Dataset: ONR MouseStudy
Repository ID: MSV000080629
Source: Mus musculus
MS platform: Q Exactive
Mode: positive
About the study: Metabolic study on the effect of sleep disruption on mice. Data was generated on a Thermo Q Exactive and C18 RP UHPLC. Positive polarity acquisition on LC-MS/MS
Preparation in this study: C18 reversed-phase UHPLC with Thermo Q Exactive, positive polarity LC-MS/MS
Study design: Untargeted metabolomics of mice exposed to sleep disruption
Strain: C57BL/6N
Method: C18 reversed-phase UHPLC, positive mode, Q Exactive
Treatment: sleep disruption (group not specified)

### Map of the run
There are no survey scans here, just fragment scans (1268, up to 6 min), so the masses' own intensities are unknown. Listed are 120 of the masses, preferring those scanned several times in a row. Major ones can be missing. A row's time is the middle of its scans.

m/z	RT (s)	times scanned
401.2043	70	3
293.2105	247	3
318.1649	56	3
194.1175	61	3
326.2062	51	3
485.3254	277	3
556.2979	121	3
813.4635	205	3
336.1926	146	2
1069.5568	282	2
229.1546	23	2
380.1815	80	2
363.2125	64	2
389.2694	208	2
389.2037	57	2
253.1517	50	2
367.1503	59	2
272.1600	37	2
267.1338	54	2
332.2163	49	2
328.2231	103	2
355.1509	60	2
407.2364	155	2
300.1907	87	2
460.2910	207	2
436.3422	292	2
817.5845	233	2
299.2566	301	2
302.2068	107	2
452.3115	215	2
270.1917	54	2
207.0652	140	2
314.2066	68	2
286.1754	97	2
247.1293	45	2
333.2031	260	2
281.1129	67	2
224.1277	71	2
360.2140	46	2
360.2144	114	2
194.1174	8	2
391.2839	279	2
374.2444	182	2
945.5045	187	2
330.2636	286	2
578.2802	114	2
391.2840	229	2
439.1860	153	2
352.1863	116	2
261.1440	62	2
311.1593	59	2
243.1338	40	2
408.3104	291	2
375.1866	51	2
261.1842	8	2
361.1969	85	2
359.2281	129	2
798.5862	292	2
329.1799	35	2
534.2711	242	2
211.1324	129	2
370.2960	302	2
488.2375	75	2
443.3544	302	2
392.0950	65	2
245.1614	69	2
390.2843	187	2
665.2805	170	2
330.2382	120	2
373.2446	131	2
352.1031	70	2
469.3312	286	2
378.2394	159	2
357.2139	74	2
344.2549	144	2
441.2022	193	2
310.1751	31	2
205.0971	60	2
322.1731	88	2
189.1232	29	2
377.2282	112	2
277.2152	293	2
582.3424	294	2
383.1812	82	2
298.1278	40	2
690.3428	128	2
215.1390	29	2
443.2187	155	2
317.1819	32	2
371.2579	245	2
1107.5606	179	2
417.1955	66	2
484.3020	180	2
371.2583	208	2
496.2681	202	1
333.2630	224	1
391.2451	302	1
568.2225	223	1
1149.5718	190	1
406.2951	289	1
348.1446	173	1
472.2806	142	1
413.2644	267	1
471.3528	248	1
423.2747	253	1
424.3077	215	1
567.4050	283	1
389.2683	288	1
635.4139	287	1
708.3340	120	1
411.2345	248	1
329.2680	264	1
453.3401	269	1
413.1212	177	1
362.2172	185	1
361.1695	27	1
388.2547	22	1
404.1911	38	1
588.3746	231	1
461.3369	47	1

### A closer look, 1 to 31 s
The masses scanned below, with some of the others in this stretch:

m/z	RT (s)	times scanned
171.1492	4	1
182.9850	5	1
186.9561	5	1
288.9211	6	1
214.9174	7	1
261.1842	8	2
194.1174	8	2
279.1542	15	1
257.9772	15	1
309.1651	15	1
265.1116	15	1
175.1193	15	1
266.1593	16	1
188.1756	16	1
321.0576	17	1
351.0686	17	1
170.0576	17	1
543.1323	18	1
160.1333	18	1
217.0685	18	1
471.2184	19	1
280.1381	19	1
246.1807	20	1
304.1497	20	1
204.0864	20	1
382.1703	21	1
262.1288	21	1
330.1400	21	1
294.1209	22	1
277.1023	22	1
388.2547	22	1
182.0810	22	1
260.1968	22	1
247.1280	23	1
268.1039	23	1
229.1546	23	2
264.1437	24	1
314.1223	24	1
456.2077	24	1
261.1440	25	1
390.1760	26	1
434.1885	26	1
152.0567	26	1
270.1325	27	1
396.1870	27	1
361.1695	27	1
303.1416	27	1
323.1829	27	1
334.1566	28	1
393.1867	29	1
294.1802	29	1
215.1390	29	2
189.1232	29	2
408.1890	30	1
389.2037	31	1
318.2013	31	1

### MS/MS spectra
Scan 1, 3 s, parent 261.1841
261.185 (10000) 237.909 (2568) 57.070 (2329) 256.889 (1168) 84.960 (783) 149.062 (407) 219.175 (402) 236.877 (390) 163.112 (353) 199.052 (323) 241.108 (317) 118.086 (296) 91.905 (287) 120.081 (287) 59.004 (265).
Mass differences fit C2H2O to 219.175. Low-mass fragments fit 163.112 C11H15O+, 57.070 C4H9+.

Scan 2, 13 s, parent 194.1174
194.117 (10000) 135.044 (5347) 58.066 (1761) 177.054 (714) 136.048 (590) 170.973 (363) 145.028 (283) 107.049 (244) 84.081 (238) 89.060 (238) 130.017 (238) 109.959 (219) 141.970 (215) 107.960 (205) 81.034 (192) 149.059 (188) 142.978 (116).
[M]+ of C11H16NO2; best candidate, uncertain: (4-carboxyphenyl)methyl-trimethylazanium, C[N+](C)(C)Cc1ccc(C(=O)O)cc1.
Assigned peaks: m/z 58.066 C3H8N+ loss of C8H8O2; m/z 84.081 C5H10N+ loss of C6H6O2; m/z 107.049 C7H7O+ loss of C4H9NO; m/z 135.044 C8H7O2+ loss of C3H9N; m/z 194.117 C11H16NO2+ (precursor)
Candidates for C11H16NO2 [M]+, with the chance of each: (4-carboxyphenyl)methyl-trimethylazanium, C[N+](C)(C)Cc1ccc(C(=O)O)cc1 0.54; (3-carboxyphenyl)methyl-trimethylazanium, C[N+](C)(C)Cc1cccc(C(=O)O)c1 0.06; something else 0.40

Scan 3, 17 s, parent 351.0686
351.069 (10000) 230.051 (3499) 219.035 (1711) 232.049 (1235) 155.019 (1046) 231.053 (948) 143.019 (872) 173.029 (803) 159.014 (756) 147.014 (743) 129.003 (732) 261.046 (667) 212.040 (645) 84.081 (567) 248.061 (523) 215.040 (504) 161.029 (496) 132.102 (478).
Low-mass fragments fit 132.102 C6H14NO2+, 84.081 C5H10N+. Often a marker: 84.081 (lysine or pipecolate immonium); isomers are possible.

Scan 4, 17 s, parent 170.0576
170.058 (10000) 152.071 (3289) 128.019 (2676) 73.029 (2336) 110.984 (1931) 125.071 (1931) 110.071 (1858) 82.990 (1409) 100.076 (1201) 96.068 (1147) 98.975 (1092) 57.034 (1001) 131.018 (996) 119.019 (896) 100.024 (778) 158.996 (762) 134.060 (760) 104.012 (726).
Mass differences fit C3H9N to 110.984. Low-mass fragments fit 73.029 C3H5O2+, 57.034 C3H5O+.

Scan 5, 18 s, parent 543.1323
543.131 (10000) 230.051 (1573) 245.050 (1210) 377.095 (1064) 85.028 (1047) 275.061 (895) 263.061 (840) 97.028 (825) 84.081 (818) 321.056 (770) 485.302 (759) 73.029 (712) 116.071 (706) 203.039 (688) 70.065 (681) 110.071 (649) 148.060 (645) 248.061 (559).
Ranked ion formulas (unconfirmed): C17H28N4O14P+, score 0.14. Low-mass fragments fit 116.071 C5H10NO2+, 110.071 C5H8N3+, 85.028 C4H5O2+, 84.081 C5H10N+, 73.029 C3H5O2+, 70.065 C4H8N+. Often a marker: 110.071 (histidine immonium), 84.081 (lysine or pipecolate immonium), 70.065 (proline immonium); isomers are possible.

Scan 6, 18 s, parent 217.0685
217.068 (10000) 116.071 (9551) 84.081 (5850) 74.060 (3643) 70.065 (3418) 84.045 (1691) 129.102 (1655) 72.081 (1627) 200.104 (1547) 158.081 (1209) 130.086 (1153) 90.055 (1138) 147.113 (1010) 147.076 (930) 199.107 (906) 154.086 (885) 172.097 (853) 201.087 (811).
Low-mass fragments fit 147.076 C5H11N2O3+, 84.045 C4H6NO+, 74.060 C3H8NO+, 70.065 C4H8N+. Often a marker: 84.045 (glutamate or glutamine fragment), 70.065 (proline immonium); isomers are possible.

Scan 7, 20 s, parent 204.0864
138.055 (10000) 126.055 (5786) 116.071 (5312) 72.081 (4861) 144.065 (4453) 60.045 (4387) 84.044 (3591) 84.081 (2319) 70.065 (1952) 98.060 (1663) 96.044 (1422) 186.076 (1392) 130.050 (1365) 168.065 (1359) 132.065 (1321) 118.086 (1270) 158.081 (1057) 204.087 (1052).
Likely N-acetylglucosamine, CC(=O)NC1C(O)OC(CO)C(O)C1O or a close isomer (C8H15NO6, [M+H-H2O]+).
Assigned peaks: m/z 60.045 C2H6NO+ loss of C6H8O4; m/z 70.065 C4H8N+ loss of C4H6O5; m/z 72.081 C4H10N+ loss of C4H4O5; m/z 84.044 C4H6NO+ loss of C4H8O4; m/z 84.081 C5H10N+ loss of C3H4O5; m/z 96.044 C5H6NO+ loss of C3H8O4; m/z 98.060 C5H8NO+ loss of C3H6O4; m/z 116.071 C5H10NO2+ loss of C3H4O3; m/z 118.086 C5H12NO2+ loss of C3H2O3; m/z 126.055 C6H8NO2+ loss of C2H6O3; m/z 130.050 C5H8NO3+ loss of C3H6O2; m/z 132.065 C5H10NO3+ loss of C3H4O2; m/z 138.055 C7H8NO2+; m/z 144.065 C6H10NO3+ loss of C2H4O2; m/z 158.081 C7H12NO3+ loss of CH2O2; m/z 168.065 C8H10NO3+ loss of 2 H2O; m/z 186.076 C8H12NO4+ loss of H2O; m/z 204.087 C8H14NO5+ (precursor)
Candidates for C8H15NO6 [M+H-H2O]+, with the chance of each: N-acetylglucosamine, CC(=O)NC1C(O)OC(CO)C(O)C1O 0.43; N-Acetyl-D-Mannosamine, CC(=O)NC(C=O)C(O)C(O)C(O)CO 0.05; CC(=O)NC1C(O)C(O)OC(CO)C1O 0.04; something else 0.48

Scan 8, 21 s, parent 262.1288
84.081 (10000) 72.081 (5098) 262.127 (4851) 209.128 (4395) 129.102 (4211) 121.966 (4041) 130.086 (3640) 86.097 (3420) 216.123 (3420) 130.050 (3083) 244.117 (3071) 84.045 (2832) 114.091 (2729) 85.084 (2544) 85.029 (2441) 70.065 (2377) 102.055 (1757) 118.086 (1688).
Tentative composition C11H20NO6+.
Assigned peaks: m/z 70.065 C4H8N+ loss of C7H12O6; m/z 72.081 C4H10N+ loss of C7H10O6; m/z 84.045 C4H6NO+ loss of C7H14O5; m/z 84.081 C5H10N+ loss of C6H10O6; m/z 85.029 C4H5O2+ loss of C7H15NO4; m/z 86.097 C5H12N+ loss of C6H8O6; m/z 102.055 C4H8NO2+ loss of C7H12O4; m/z 114.091 C6H12NO+ loss of C5H8O5; m/z 118.086 C5H12NO2+ loss of C6H8O4; m/z 130.050 C5H8NO3+ loss of C6H12O3; m/z 130.086 C6H12NO2+ loss of C5H8O4; m/z 216.123 C10H18NO4+ loss of CH2O2; m/z 244.117 C11H18NO5+ loss of H2O; m/z 262.127 C11H20NO6+ (precursor)

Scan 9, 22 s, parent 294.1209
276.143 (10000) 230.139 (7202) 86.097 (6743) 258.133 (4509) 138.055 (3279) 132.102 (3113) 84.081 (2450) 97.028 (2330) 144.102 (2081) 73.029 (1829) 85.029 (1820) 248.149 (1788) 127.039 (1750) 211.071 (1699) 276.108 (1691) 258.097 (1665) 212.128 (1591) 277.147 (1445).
Low-mass fragments fit 86.097 C5H12N+, 85.029 C4H5O2+, 84.081 C5H10N+, 73.029 C3H5O2+. Often a marker: 86.097 (leucine or isoleucine immonium), 84.081 (lysine or pipecolate immonium); isomers are possible.

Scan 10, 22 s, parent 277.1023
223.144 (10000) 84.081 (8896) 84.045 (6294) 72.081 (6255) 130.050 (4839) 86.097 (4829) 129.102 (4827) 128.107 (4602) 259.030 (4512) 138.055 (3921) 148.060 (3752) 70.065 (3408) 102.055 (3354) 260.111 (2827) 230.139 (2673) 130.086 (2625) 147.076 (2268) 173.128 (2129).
Tentative composition C10H17N2O7+.
Assigned peaks: m/z 70.065 C4H8N+; m/z 72.081 C4H10N+; m/z 84.045 C4H6NO+ loss of C6H11NO6; m/z 84.081 C5H10N+ loss of C5H7NO7; m/z 86.097 C5H12N+ loss of C5H5NO7; m/z 102.055 C4H8NO2+ loss of C6H9NO5; m/z 128.107 C7H14NO+ loss of C3H3NO6; m/z 129.102 C6H13N2O+ loss of C4H4O6; m/z 130.050 C5H8NO3+ loss of C5H9NO4; m/z 130.086 C6H12NO2+ loss of C4H5NO5; m/z 138.055 C7H8NO2+ loss of C3H9NO5; m/z 147.076 C5H11N2O3+ loss of C5H6O4; m/z 148.060 C5H10NO4+ loss of C5H7NO3

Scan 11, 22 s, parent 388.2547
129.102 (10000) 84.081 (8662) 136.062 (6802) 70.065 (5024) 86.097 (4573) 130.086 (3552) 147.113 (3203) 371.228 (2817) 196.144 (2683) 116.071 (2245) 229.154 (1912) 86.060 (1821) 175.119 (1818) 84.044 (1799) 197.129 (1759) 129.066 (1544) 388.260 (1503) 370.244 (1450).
C17H34N5O5+; most likely C17H33N5O5 as [M+H]+. No structure assigned.
Assigned peaks: m/z 70.065 C4H8N+; m/z 84.044 C4H6NO+; m/z 84.081 C5H10N+; m/z 86.060 C4H8NO+; m/z 86.097 C5H12N+; m/z 116.071 C5H10NO2+; m/z 129.066 C5H9N2O2+; m/z 129.102 C6H13N2O+; m/z 130.086 C6H12NO2+; m/z 136.062 C5H6N5+; m/z 147.113 C6H15N2O2+; m/z 175.119 C6H15N4O2+; m/z 196.144 C10H18N3O+ loss of C7H16N2O4; m/z 197.129 C10H17N2O2+ loss of C7H17N3O3; m/z 229.154 C11H21N2O3+ loss of C6H13N3O2; m/z 370.244 C17H32N5O4+ loss of H2O; m/z 371.228 C17H31N4O5+ loss of NH3; m/z 388.260 C17H34N5O5+ (precursor)
Candidates for C17H33N5O5 [M+H]+, with the chance of each: glutaminylleucyllysine, CC(C)CC(NC(=O)C(N)CCC(N)=O)C(=O)NC(CCCCN)C(=O)O 0.07; glutaminylisoleucyllysine, CCC(C)C(NC(=O)C(N)CCC(N)=O)C(=O)NC(CCCCN)C(=O)O 0.05; something else 0.88

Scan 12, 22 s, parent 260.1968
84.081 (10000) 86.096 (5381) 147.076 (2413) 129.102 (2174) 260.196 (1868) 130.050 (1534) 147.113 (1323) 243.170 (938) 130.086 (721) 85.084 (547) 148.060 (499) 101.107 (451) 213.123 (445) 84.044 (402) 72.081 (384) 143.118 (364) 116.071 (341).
C12H26N3O3+; most likely C12H25N3O3 as [M+H]+. No structure assigned.
Assigned peaks: m/z 84.044 C4H6NO+ loss of C8H20N2O2; m/z 84.081 C5H10N+ loss of C7H16N2O3; m/z 86.096 C5H12N+ loss of C7H14N2O3; m/z 101.107 C5H13N2+ loss of C7H13NO3; m/z 129.102 C6H13N2O+ loss of C6H13NO2; m/z 130.050 C5H8NO3+ loss of C7H18N2; m/z 130.086 C6H12NO2+ loss of C6H14N2O; m/z 147.076 C5H11N2O3+ loss of C7H15N; m/z 147.113 C6H15N2O2+ loss of C6H11NO; m/z 243.170 C12H23N2O3+ loss of NH3; m/z 260.196 C12H26N3O3+ (precursor)
Candidates for C12H25N3O3 [M+H]+, with the chance of each: Lysyl-Isoleucine, CCC(C)C(NC(=O)C(N)CCCCN)C(=O)O 0.09; isoleucyl-lysine, CCC(C)C(N)C(=O)NC(CCCCN)C(=O)O 0.05; H-Lys-Leu-OH, CC(C)CC(NC(=O)C(N)CCCCN)C(=O)O 0.05; 6-amino-2-(2-aminohexanoylamino)hexanoic acid, CCCCC(N)C(=O)NC(CCCCN)C(=O)O 0.03; something else 0.78

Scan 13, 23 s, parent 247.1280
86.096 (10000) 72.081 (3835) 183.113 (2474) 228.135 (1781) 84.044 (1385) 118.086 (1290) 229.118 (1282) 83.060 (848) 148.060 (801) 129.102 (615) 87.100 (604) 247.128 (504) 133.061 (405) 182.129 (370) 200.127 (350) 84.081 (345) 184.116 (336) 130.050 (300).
C10H19N2O5+; most likely C10H18N2O5 as [M+H]+. No structure assigned. Class: Carboxylic acids and derivatives.
Assigned peaks: m/z 72.081 C4H10N+ loss of C6H9NO5; m/z 83.060 C4H7N2+ loss of C6H12O5; m/z 84.044 C4H6NO+ loss of C6H13NO4; m/z 86.096 C5H12N+ loss of C5H7NO5; m/z 118.086 C5H12NO2+ loss of C5H7NO3; m/z 129.102 C6H13N2O+ loss of C4H6O4; m/z 133.061 C4H9N2O3+ loss of C6H10O2; m/z 148.060 C5H10NO4+ loss of C5H9NO; m/z 183.113 C9H15N2O2+ loss of CH2O2 + H2O; m/z 229.118 C10H17N2O4+ loss of H2O; m/z 247.128 C10H19N2O5+ (precursor)
Candidates for C10H18N2O5 [M+H]+, with the chance of each: Ile-Asp, CCC(C)C(N)C(=O)NC(CC(=O)O)C(=O)O 0.13; Leu-Asp, CC(C)CC(N)C(=O)NC(CC(=O)O)C(=O)O 0.11; Asp-Ile, CCC(C)C(NC(=O)C(N)CC(=O)O)C(=O)O 0.07; something else 0.69

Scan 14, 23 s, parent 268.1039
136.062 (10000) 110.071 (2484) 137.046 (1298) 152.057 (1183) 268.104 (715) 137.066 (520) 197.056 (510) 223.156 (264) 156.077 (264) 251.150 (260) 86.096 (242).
[M+H]+ of C10H13N5O4; best candidate, uncertain: Adenosine, Nc1ncnc2c1ncn2C1OC(CO)C(O)C1O. Class: Purine nucleosides.
Assigned peaks: m/z 110.071 C5H8N3+ loss of C5H6N2O4; m/z 136.062 C5H6N5+ loss of C5H8O4; m/z 137.046 C5H5N4O+ loss of C5H9NO3; m/z 152.057 C5H6N5O+ loss of C5H8O3; m/z 197.056 C8H9N2O4+ loss of C2H5N3; m/z 268.104 C10H14N5O4+ (precursor)
Candidates for C10H13N5O4 [M+H]+, with the chance of each: Adenosine, Nc1ncnc2c1ncn2C1OC(CO)C(O)C1O 0.70; something else 0.30

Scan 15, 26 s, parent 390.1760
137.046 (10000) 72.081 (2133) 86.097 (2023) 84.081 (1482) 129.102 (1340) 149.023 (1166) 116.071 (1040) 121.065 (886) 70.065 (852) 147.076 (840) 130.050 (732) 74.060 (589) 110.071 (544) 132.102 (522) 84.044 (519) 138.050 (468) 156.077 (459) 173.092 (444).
Tentative composition C18H24N5O5+. Another ion of the same compound would help confirm this.
Assigned peaks: m/z 70.065 C4H8N+; m/z 72.081 C4H10N+; m/z 74.060 C3H8NO+; m/z 84.044 C4H6NO+; m/z 84.081 C5H10N+; m/z 86.097 C5H12N+; m/z 110.071 C5H8N3+; m/z 116.071 C5H10NO2+; m/z 121.065 C8H9O+; m/z 129.102 C6H13N2O+; m/z 130.050 C5H8NO3+; m/z 132.102 C6H14NO2+; m/z 137.046 C5H5N4O+; m/z 147.076 C5H11N2O3+; m/z 149.023 C8H5O3+; m/z 156.077 C6H10N3O2+; m/z 173.092 C7H13N2O3+

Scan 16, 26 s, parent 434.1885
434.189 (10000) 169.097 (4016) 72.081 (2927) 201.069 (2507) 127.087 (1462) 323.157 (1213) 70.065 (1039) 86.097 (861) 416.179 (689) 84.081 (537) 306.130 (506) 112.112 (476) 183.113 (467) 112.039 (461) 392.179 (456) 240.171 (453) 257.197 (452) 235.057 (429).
C17H32N5O4S2+; most likely C17H31N5O4S2 as [M+H]+. No structure assigned.
Assigned peaks: m/z 70.065 C4H8N+; m/z 72.081 C4H10N+; m/z 84.081 C5H10N+; m/z 86.097 C5H12N+; m/z 112.039 C5H6NO2+; m/z 112.112 C7H14N+; m/z 127.087 C6H11N2O+; m/z 169.097 C8H13N2O2+; m/z 183.113 C9H15N2O2+; m/z 240.171 C12H22N3O2+ loss of C5H10N2O2S2; m/z 257.197 C12H25N4O2+ loss of C5H7NO2S2; m/z 306.130 C12H24N3O2S2+ loss of C5H8N2O2; m/z 323.157 C12H27N4O2S2+ loss of C5H5NO2; m/z 392.179 C15H30N5O3S2+ loss of C2H2O; m/z 416.179 C17H30N5O3S2+ loss of H2O; m/z 434.189 C17H32N5O4S2+ (precursor)

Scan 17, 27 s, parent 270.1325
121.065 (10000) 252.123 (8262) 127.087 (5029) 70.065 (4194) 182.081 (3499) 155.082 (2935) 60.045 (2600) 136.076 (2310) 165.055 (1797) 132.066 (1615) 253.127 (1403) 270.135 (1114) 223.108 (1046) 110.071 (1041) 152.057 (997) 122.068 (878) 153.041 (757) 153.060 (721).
Mass differences fit H2O to 252.123. Low-mass fragments fit 132.066 C5H10NO3+, 70.065 C4H8N+, 60.045 C2H6NO+. Often a marker: 70.065 (proline immonium); isomers are possible.

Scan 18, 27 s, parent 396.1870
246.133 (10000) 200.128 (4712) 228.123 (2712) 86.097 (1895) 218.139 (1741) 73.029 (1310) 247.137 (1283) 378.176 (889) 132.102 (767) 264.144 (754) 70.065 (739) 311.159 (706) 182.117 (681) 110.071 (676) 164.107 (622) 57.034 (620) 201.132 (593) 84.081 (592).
C16H30NO10+; most likely C16H29NO10 as [M+H]+. No structure assigned.
Assigned peaks: m/z 57.034 C3H5O+; m/z 70.065 C4H8N+; m/z 73.029 C3H5O2+; m/z 84.081 C5H10N+; m/z 86.097 C5H12N+; m/z 132.102 C6H14NO2+; m/z 164.107 C10H14NO+; m/z 182.117 C10H16NO2+; m/z 200.128 C10H18NO3+ loss of C6H12O7; m/z 218.139 C10H20NO4+ loss of C6H10O6; m/z 228.123 C11H18NO4+ loss of C5H12O6; m/z 246.133 C11H20NO5+ loss of C5H10O5; m/z 264.144 C11H22NO6+ loss of C5H8O4; m/z 378.176 C16H28NO9+ loss of H2O

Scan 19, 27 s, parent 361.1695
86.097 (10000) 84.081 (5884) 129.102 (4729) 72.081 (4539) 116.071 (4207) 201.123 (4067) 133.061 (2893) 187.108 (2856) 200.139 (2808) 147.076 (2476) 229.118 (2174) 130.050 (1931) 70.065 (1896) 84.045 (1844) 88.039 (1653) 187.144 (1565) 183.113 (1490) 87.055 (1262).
C14H25N4O7+; most likely C14H24N4O7 as [M+H]+. No structure assigned. Class: Polypeptides.
Assigned peaks: m/z 70.065 C4H8N+; m/z 72.081 C4H10N+; m/z 84.045 C4H6NO+; m/z 84.081 C5H10N+; m/z 86.097 C5H12N+; m/z 87.055 C3H7N2O+; m/z 88.039 C3H6NO2+; m/z 116.071 C5H10NO2+; m/z 129.102 C6H13N2O+; m/z 130.050 C5H8NO3+; m/z 133.061 C4H9N2O3+; m/z 147.076 C5H11N2O3+; m/z 183.113 C9H15N2O2+ loss of C5H10N2O5; m/z 187.108 C8H15N2O3+ loss of C6H10N2O4; m/z 187.144 C9H19N2O2+ loss of C5H6N2O5; m/z 200.139 C9H18N3O2+ loss of C5H7NO5; m/z 201.123 C9H17N2O3+ loss of C5H8N2O4; m/z 229.118 C10H17N2O4+ loss of C4H8N2O3
Candidates for C14H24N4O7 [M+H]+, with the chance of each: Leu-Asn-Asp, CC(C)CC(N)C(=O)NC(CC(N)=O)C(=O)NC(CC(=O)O)C(=O)O 0.11; Ile-Asn-Asp, CCC(C)C(N)C(=O)NC(CC(N)=O)C(=O)NC(CC(=O)O)C(=O)O 0.06; something else 0.83

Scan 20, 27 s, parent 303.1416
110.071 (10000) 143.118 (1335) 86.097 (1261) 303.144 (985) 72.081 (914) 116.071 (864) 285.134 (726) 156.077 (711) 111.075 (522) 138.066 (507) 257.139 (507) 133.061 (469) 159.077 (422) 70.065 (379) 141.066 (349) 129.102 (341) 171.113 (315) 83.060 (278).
Low-mass fragments fit 116.071 C5H10NO2+, 86.097 C5H12N+, 72.081 C4H10N+.

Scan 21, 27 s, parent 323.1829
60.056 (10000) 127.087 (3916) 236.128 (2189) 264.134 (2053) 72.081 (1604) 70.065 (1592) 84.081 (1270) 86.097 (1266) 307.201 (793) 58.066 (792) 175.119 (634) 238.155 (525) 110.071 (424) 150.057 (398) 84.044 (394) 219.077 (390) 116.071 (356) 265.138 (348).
Low-mass fragments fit 86.097 C5H12N+, 84.081 C5H10N+, 72.081 C4H10N+, 70.065 C4H8N+, 58.066 C3H8N+. Often a marker: 70.065 (proline immonium); isomers are possible.

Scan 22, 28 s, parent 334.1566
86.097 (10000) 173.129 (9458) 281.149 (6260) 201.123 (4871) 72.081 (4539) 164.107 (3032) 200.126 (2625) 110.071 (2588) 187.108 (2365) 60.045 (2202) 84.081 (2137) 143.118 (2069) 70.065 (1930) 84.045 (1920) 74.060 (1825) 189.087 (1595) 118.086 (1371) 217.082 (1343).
Low-mass fragments fit 118.086 C5H12NO2+, 86.097 C5H12N+, 84.081 C5H10N+, 84.045 C4H6NO+, 74.060 C3H8NO+, 72.081 C4H10N+, 70.065 C4H8N+, 60.045 C2H6NO+. Often a marker: 86.097 (leucine or isoleucine immonium), 84.081 (lysine or pipecolate immonium), 84.045 (glutamate or glutamine fragment); isomers are possible.

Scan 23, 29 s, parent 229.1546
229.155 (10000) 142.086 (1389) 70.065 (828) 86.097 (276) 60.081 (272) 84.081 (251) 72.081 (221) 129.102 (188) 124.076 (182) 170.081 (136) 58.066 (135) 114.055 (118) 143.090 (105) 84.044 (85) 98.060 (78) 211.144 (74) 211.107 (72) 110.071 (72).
[M]+ of C11H21N2O3; best candidate, uncertain: Tmap, CC(C(=O)N1CCCC1C(=O)[O-])[N+](C)(C)C.
Assigned peaks: m/z 58.066 C3H8N+ loss of C8H13NO3; m/z 60.081 C3H10N+ loss of C8H11NO3; m/z 70.065 C4H8N+ loss of C7H13NO3; m/z 72.081 C4H10N+ loss of C7H11NO3; m/z 84.044 C4H6NO+ loss of C7H15NO2; m/z 84.081 C5H10N+ loss of C6H11NO3; m/z 86.097 C5H12N+ loss of C6H9NO3; m/z 98.060 C5H8NO+ loss of C6H13NO2; m/z 114.055 C5H8NO2+ loss of C6H13NO; m/z 124.076 C7H10NO+ loss of C4H11NO2; m/z 129.102 C6H13N2O+ loss of C5H8O2; m/z 142.086 C7H12NO2+ loss of C4H9NO; m/z 170.081 C8H12NO3+ loss of C3H9N; m/z 211.144 C11H19N2O2+ loss of H2O; m/z 229.155 C11H21N2O3+ (precursor)
Candidates for C11H20N2O3 [M]+, with the chance of each: Tmap, CC(C(=O)N1CCCC1C(=O)[O-])[N+](C)(C)C 0.67; something else 0.33

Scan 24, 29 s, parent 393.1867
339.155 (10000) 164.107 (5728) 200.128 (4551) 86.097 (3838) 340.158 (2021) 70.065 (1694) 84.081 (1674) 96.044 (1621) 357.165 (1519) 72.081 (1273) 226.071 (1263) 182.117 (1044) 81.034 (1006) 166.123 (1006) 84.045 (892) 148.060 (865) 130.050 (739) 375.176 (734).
C16H29N2O9+; most likely C16H28N2O9 as [M+H]+. No structure assigned.
Assigned peaks: m/z 70.065 C4H8N+; m/z 72.081 C4H10N+; m/z 81.034 C5H5O+; m/z 84.045 C4H6NO+; m/z 84.081 C5H10N+; m/z 86.097 C5H12N+; m/z 96.044 C5H6NO+; m/z 130.050 C5H8NO3+; m/z 148.060 C5H10NO4+; m/z 164.107 C10H14NO+; m/z 166.123 C10H16NO+; m/z 182.117 C10H16NO2+; m/z 200.128 C10H18NO3+ loss of C6H11NO6; m/z 339.155 C16H23N2O6+ loss of 3 H2O; m/z 357.165 C16H25N2O7+ loss of 2 H2O; m/z 375.176 C16H27N2O8+ loss of H2O

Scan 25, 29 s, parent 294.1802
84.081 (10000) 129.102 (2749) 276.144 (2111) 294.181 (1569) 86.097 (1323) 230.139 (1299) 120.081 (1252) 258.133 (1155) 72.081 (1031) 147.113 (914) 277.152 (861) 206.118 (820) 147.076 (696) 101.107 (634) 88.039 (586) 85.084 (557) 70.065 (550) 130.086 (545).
[M+H]+ of C15H23N3O3; a weak lead is Lysylphenylalanine, NCCCCC(N)C(=O)NC(Cc1ccccc1)C(=O)O or something close to it.
Assigned peaks: m/z 70.065 C4H8N+; m/z 72.081 C4H10N+; m/z 84.081 C5H10N+; m/z 86.097 C5H12N+; m/z 88.039 C3H6NO2+; m/z 101.107 C5H13N2+ loss of C10H11NO3; m/z 120.081 C8H10N+ loss of C7H14N2O3; m/z 129.102 C6H13N2O+ loss of C9H11NO2; m/z 130.086 C6H12NO2+ loss of C9H12N2O; m/z 147.076 C5H11N2O3+ loss of C10H13N; m/z 147.113 C6H15N2O2+ loss of C9H9NO; m/z 206.118 C12H16NO2+ loss of C3H8N2O; m/z 294.181 C15H24N3O3+ (precursor)

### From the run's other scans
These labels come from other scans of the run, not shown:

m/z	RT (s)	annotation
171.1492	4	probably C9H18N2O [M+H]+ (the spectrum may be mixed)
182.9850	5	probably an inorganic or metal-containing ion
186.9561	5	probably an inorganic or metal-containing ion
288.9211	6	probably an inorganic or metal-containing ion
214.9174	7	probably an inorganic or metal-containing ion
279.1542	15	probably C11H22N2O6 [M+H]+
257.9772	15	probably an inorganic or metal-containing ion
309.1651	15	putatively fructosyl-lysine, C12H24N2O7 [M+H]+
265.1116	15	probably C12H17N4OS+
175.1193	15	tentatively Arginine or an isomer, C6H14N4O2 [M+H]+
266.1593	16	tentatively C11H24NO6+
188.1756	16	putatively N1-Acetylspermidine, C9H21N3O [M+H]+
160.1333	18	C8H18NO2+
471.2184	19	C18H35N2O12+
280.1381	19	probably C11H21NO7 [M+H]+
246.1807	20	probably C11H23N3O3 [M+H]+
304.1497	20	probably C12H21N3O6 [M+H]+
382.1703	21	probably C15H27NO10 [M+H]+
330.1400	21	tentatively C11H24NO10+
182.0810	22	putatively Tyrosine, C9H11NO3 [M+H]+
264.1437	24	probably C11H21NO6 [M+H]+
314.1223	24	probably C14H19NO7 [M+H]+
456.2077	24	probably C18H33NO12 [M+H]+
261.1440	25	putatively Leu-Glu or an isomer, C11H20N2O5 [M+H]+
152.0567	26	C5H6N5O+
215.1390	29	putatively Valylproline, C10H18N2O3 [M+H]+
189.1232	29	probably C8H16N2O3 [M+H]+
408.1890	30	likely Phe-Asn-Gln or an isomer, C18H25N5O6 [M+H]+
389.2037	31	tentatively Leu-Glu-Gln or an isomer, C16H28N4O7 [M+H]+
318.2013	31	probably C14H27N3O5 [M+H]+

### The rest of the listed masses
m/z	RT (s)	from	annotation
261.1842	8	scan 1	unassigned
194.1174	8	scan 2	tentatively (4-carboxyphenyl)methyl-trimethylazanium, C11H16NO2 [M]+, usually a lab contaminant
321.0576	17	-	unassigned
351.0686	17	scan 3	unassigned
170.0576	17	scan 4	unassigned
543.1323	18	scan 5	unassigned
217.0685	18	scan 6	unassigned
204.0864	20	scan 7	likely N-acetylglucosamine or an isomer, C8H15NO6 [M+H-H2O]+
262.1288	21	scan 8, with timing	probably [M+H-H2O]+ of the molecule that gives 280.1381 (C11H21NO7)
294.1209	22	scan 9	unassigned
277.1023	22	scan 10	tentatively C10H17N2O7+
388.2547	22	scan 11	probably C17H33N5O5 [M+H]+
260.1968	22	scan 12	probably C12H25N3O3 [M+H]+
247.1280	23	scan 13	probably C10H18N2O5 [M+H]+
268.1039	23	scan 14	tentatively Adenosine, C10H13N5O4 [M+H]+
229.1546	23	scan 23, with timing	tentatively Tmap, C11H21N2O3 [M]+, though it may just be [M+H-NH3]+ of the molecule that gives 246.1807 (C11H23N3O3)
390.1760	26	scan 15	tentatively C18H24N5O5+
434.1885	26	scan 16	probably C17H31N5O4S2 [M+H]+
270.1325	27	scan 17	unassigned
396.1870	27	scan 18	probably C16H29NO10 [M+H]+
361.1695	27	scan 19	probably C14H24N4O7 [M+H]+
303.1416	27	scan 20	unassigned
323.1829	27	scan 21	unassigned
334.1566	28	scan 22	unassigned
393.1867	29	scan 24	probably C16H28N2O9 [M+H]+
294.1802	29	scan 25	tentatively Lysylphenylalanine or an isomer, C15H23N3O3 [M+H]+

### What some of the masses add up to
- At 19 s, 2 masses probably come from one molecule, C11H21NO7: 280.1381 [M+H]+ and 262.1288 [M+H-H2O]+.